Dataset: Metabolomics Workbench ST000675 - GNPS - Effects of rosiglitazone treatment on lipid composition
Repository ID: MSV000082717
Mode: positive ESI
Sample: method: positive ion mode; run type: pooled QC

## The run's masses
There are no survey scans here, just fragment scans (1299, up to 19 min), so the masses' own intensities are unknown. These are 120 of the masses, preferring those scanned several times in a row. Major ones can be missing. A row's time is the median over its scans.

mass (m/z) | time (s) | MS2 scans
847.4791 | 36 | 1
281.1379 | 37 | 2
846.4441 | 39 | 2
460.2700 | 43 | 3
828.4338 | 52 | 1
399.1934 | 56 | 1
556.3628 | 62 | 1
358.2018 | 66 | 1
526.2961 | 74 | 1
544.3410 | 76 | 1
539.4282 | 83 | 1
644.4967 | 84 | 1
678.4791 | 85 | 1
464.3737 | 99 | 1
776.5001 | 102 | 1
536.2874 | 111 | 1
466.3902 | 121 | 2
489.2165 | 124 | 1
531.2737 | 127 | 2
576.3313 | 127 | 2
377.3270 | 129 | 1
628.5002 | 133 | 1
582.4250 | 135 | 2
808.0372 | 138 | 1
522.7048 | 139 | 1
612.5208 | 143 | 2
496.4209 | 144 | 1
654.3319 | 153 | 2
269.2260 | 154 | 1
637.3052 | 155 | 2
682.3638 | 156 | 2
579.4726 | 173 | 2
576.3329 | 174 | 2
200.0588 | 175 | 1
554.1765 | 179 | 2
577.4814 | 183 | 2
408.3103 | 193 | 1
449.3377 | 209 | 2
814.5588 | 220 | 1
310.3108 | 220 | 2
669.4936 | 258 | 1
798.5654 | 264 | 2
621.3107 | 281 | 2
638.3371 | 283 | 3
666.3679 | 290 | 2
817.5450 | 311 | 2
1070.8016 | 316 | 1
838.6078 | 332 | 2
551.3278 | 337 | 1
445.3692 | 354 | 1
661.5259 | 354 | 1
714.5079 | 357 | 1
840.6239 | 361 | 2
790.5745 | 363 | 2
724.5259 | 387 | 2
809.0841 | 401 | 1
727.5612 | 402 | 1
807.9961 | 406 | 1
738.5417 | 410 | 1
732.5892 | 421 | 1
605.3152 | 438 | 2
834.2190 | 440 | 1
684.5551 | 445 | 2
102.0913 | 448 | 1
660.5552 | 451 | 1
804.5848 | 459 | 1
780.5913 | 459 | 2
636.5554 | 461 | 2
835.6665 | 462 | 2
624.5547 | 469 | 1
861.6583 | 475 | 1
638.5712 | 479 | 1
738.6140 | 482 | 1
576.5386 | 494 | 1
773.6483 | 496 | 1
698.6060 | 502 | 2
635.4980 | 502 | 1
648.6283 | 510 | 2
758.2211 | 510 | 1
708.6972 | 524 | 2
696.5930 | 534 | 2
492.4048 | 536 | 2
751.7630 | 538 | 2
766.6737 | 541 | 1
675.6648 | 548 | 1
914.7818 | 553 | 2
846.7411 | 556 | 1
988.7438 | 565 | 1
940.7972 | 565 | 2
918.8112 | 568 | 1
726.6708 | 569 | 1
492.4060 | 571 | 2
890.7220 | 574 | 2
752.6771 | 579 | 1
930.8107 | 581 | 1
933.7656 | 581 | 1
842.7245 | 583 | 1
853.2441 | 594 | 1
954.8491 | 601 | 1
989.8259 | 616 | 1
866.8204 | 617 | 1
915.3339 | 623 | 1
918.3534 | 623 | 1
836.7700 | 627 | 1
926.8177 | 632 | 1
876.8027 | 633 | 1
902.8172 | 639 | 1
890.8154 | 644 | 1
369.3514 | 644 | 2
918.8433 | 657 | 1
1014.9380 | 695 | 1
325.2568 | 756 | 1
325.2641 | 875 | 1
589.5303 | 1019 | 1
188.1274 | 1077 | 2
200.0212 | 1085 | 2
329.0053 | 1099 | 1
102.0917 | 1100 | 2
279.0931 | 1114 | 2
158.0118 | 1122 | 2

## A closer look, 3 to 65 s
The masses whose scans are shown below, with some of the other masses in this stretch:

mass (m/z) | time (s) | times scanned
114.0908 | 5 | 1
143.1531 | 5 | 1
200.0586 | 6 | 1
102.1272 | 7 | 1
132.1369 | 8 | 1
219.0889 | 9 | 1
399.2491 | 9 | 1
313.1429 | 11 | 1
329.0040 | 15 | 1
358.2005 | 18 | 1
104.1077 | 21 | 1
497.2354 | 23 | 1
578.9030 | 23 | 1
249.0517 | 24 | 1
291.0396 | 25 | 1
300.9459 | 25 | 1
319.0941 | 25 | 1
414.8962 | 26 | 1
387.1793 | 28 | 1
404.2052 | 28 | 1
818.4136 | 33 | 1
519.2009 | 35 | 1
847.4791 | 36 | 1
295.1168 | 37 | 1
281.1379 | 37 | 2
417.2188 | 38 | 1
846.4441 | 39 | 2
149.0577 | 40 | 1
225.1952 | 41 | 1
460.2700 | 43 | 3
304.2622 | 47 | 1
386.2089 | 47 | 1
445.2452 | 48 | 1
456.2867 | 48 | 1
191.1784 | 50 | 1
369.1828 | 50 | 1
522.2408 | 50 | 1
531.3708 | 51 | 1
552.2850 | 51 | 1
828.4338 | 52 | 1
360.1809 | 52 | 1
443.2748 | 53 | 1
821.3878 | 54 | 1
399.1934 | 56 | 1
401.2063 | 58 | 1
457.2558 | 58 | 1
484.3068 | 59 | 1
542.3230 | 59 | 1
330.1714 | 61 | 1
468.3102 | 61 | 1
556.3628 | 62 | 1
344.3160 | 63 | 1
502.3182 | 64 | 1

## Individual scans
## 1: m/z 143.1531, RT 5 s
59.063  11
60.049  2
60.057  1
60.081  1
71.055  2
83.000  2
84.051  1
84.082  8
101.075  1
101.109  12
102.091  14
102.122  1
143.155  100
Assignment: Best ion formula, uncertain: C8H19N2+. This scan alone may not settle the call.

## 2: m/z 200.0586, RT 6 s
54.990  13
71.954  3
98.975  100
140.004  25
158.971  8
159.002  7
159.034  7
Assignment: Likely calcium adduct ion: CaC7H14NO3+. Confidence 0.58.

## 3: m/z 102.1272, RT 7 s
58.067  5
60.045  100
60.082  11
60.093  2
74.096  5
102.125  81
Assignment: Fragments with one fitting formula: 60.082 C3H10N+. No confident formula. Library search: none.

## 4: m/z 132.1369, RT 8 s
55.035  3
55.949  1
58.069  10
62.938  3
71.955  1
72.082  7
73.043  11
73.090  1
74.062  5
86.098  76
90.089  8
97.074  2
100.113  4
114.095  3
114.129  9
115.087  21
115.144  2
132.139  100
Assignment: Fragments with one fitting formula: 72.082 C4H10N+. No confident formula. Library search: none.

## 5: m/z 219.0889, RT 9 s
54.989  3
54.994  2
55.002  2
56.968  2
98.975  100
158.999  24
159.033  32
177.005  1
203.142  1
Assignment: Reads as metal adduct ion. Confidence 0.71.

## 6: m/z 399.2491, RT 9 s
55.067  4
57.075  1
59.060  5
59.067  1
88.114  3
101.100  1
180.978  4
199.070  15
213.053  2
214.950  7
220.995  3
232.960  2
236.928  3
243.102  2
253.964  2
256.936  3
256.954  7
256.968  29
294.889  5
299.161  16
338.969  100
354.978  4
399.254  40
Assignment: Ion formula C18H40O7P+; adduct and structure open. This scan alone may not settle the call. Some main peaks are unassigned, so the spectrum may be mixed.

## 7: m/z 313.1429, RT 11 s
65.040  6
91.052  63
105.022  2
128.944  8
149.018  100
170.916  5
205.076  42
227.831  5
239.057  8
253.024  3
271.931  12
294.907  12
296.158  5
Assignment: Best ion formula, uncertain: C19H21O4+. Some main peaks are unassigned, so the spectrum may be mixed.

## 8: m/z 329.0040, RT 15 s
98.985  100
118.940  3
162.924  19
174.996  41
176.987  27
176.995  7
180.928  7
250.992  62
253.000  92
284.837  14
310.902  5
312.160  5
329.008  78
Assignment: No confident formula. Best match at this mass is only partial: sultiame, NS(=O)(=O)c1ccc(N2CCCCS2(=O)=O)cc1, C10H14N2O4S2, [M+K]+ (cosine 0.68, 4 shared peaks).

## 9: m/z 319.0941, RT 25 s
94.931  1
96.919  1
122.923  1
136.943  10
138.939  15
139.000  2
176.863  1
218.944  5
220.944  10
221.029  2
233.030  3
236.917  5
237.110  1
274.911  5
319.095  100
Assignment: Best ion formula, uncertain: C15H20KO5+. Another ion of the same compound would help confirm this.

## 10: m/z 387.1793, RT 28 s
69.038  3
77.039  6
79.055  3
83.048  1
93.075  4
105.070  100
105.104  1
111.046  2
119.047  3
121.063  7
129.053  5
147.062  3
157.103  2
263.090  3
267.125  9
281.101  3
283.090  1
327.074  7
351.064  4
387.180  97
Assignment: [M+H]+ of C22H26O6; best candidate, uncertain: Cc1ccc(C2OC3COC(c4ccc(C)cc4)OC3C(C(O)CO)O2)cc1. This scan alone may not settle the call. Confidence 0.56.
Fragment ions:
387.180 C22H27O6+ precursor
267.125 C14H19O5+ (C8H8O lost)
105.070 C8H9+
77.039 C6H5+
Structure candidates for C22H26O6 [M+H]+, most likely first:
56% Cc1ccc(C2OC3COC(c4ccc(C)cc4)OC3C(C(O)CO)O2)cc1
4% Cc1ccc(COC2OC3COC(c4ccc(C)cc4)OC3C(O)C2O)cc1
40% not listed

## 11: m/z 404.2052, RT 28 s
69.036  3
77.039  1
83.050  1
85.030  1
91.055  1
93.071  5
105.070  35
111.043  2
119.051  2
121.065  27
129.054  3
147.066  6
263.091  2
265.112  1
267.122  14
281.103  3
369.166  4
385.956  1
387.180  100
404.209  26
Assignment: Elutes with scan 10, and the two masses fit one molecule, C22H26O6, as [M+H]+ there and [M+NH4]+ here. So this ion is probably C22H30NO6+.
Fragment ions:
404.209 C22H30NO6+ precursor
387.180 C22H27O6+ (NH3 lost)
267.122 C14H19O5+ (C8H11NO lost)
147.066 C6H11O4+
121.065 C8H9O+
105.070 C8H9+
93.071 C7H9+
Structure candidates for C22H26O6 [M+NH4]+, most likely first:
47% Cc1ccc(C2OC3COC(c4ccc(C)cc4)OC3C(C(O)CO)O2)cc1
6% Cc1cccc(C2OC3COC(c4cccc(C)c4)OC3C(C(O)CO)O2)c1
5% Cc1ccccc1C1OC2COC(c3ccccc3C)OC2C(C(O)CO)O1
4% Cc1ccc(C2OCC(C3OC(c4ccc(C)cc4)OC3C(O)CO)O2)cc1
38% not listed

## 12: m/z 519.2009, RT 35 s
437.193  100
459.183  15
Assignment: Best ion formula, uncertain: C28H32NaO8+. Confidence 0.73.
Fragment ions:
459.183 C28H27O6+
437.193 C24H30NaO6+ (C4H2O2 lost)

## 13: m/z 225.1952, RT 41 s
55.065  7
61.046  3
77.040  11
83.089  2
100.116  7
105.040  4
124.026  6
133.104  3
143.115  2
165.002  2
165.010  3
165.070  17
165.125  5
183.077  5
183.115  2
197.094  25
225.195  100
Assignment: Best ion formula, uncertain: C13H25N2O+. This spectrum alone may not be enough to confirm it.

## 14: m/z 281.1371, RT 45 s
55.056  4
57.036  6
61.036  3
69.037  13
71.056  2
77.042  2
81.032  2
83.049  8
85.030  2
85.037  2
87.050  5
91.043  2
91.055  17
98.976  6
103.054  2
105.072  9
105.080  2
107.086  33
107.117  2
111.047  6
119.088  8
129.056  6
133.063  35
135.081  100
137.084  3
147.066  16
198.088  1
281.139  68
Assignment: Ion formula C15H21O5+; adduct and structure open. Confidence 0.99.
Fragment ions:
281.139 C15H21O5+ precursor
147.066 C6H11O4+ (C9H10O lost)
135.081 C9H11O+ (C6H10O4 lost)
107.086 C8H11+ (C7H10O5 lost)
91.055 C7H7+ (C8H14O5 lost)
83.049 C5H7O+ (C10H14O4 lost)

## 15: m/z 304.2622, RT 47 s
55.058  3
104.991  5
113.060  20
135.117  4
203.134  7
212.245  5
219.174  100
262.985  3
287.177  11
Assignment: Best ion formula, uncertain: C20H34NO+. Confidence 0.50.
Fragment ions:
219.174 C15H23O+ (C5H11N lost)

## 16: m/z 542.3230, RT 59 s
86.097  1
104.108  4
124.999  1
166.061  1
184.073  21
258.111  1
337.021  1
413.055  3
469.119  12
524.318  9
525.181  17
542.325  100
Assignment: Level 3: LPC 20:5 | C28H48NO7P | [M+H]+.
Fragment ions:
542.325 C28H49NO7P+ precursor
524.318 C28H47NO6P+ (H2O lost)
184.073 C5H15NO4P+
124.999 C2H6O4P+
104.108 C5H14NO+
86.097 C5H12N+

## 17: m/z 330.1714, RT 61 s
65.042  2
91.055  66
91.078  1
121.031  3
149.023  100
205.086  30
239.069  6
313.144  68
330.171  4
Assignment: [M+NH4]+ of C19H20O4: Benzyl butyl phthalate, CCCCOC(=O)c1ccccc1C(=O)OCc1ccccc1, or an isomer much like it. Confidence 0.99.
Fragment ions:
330.171 C19H24NO4+ precursor
313.144 C19H21O4+ (NH3 lost)
205.086 C12H13O3+ (C7H11NO lost)
149.023 C8H5O3+ (C11H19NO lost)
91.055 C7H7+

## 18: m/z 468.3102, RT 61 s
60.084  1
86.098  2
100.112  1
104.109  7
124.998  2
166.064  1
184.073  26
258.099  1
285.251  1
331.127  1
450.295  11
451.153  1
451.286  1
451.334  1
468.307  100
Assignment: Best ion formula, uncertain: C22H47NO7P+. Another ion of the same compound would help confirm this. Confidence 0.53.
Fragment ions:
468.307 C22H47NO7P+ precursor
184.073 C5H15NO4P+
86.098 C5H12N+

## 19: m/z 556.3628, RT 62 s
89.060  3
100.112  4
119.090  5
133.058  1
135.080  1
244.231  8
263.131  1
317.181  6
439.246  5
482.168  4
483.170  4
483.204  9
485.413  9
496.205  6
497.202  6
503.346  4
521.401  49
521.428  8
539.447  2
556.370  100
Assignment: Fragments with one fitting formula: 100.112 C6H14N+, 89.060 C4H9O2+. No confident formula. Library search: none.

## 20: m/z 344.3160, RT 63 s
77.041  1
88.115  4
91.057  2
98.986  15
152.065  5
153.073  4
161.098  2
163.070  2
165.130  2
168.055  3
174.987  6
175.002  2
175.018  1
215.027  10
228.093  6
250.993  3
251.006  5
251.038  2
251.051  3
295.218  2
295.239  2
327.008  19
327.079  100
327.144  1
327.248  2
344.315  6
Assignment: Best ion formula, uncertain: C20H42NO3+. Some main peaks are unassigned, so the spectrum may be mixed.

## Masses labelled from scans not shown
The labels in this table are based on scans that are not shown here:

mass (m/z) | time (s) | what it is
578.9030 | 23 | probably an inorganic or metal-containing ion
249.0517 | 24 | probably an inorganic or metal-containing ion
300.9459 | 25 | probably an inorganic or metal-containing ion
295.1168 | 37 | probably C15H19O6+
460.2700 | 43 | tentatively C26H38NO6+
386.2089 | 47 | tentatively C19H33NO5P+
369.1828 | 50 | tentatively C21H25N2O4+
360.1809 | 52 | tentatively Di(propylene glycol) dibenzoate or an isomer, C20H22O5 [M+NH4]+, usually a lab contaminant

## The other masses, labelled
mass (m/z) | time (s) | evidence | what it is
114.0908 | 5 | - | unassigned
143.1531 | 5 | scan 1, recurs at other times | tentatively C8H19N2+ (perhaps background, or a peak's tail)
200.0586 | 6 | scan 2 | probably a calcium adduct ion
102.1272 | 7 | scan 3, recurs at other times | unassigned (perhaps background, or a peak's tail)
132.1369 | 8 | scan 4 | unassigned
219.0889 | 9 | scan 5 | probably a metal adduct ion
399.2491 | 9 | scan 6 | probably C18H40O7P+ (the spectrum may be mixed)
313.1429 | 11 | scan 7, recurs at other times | tentatively C19H21O4+ (the spectrum may be mixed) (perhaps background, or a peak's tail)
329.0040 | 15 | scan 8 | unassigned
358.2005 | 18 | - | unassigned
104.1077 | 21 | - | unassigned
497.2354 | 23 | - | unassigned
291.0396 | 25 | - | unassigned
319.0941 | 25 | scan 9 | tentatively C15H20KO5+
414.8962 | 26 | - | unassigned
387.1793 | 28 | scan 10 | tentatively Cc1ccc(C2OC3COC(c4ccc(C)cc4)OC3C(C(O)CO)O2)cc1, C22H26O6 [M+H]+
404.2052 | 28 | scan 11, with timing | probably [M+NH4]+ of the molecule that gives 387.1793 (C22H26O6)
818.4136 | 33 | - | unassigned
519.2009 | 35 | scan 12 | tentatively C28H32NaO8+
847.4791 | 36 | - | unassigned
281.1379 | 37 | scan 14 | C15H21O5+
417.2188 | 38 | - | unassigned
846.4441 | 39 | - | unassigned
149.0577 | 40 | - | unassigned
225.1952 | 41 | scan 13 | tentatively C13H25N2O+
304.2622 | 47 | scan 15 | tentatively C20H34NO+
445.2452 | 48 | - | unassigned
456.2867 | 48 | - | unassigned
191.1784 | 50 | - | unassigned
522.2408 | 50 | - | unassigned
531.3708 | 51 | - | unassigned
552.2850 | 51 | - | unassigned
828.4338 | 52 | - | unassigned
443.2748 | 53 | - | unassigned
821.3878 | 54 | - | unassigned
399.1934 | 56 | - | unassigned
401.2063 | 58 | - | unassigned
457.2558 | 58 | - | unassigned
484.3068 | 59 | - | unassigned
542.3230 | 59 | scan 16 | LPC 20:5, C28H48NO7P [M+H]+
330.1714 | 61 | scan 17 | Benzyl butyl phthalate or an isomer, C19H20O4 [M+NH4]+, usually a lab contaminant
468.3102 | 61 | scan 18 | tentatively C22H47NO7P+
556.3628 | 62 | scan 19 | unassigned
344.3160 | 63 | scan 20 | tentatively C20H42NO3+ (the spectrum may be mixed)
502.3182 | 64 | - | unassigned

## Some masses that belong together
- At 28 s, 2 masses probably come from one molecule, tentatively Cc1ccc(C2OC3COC(c4ccc(C)cc4)OC3C(C(O)CO)O2)cc1 (C22H26O6): 387.1793 [M+H]+ and 404.2052 [M+NH4]+.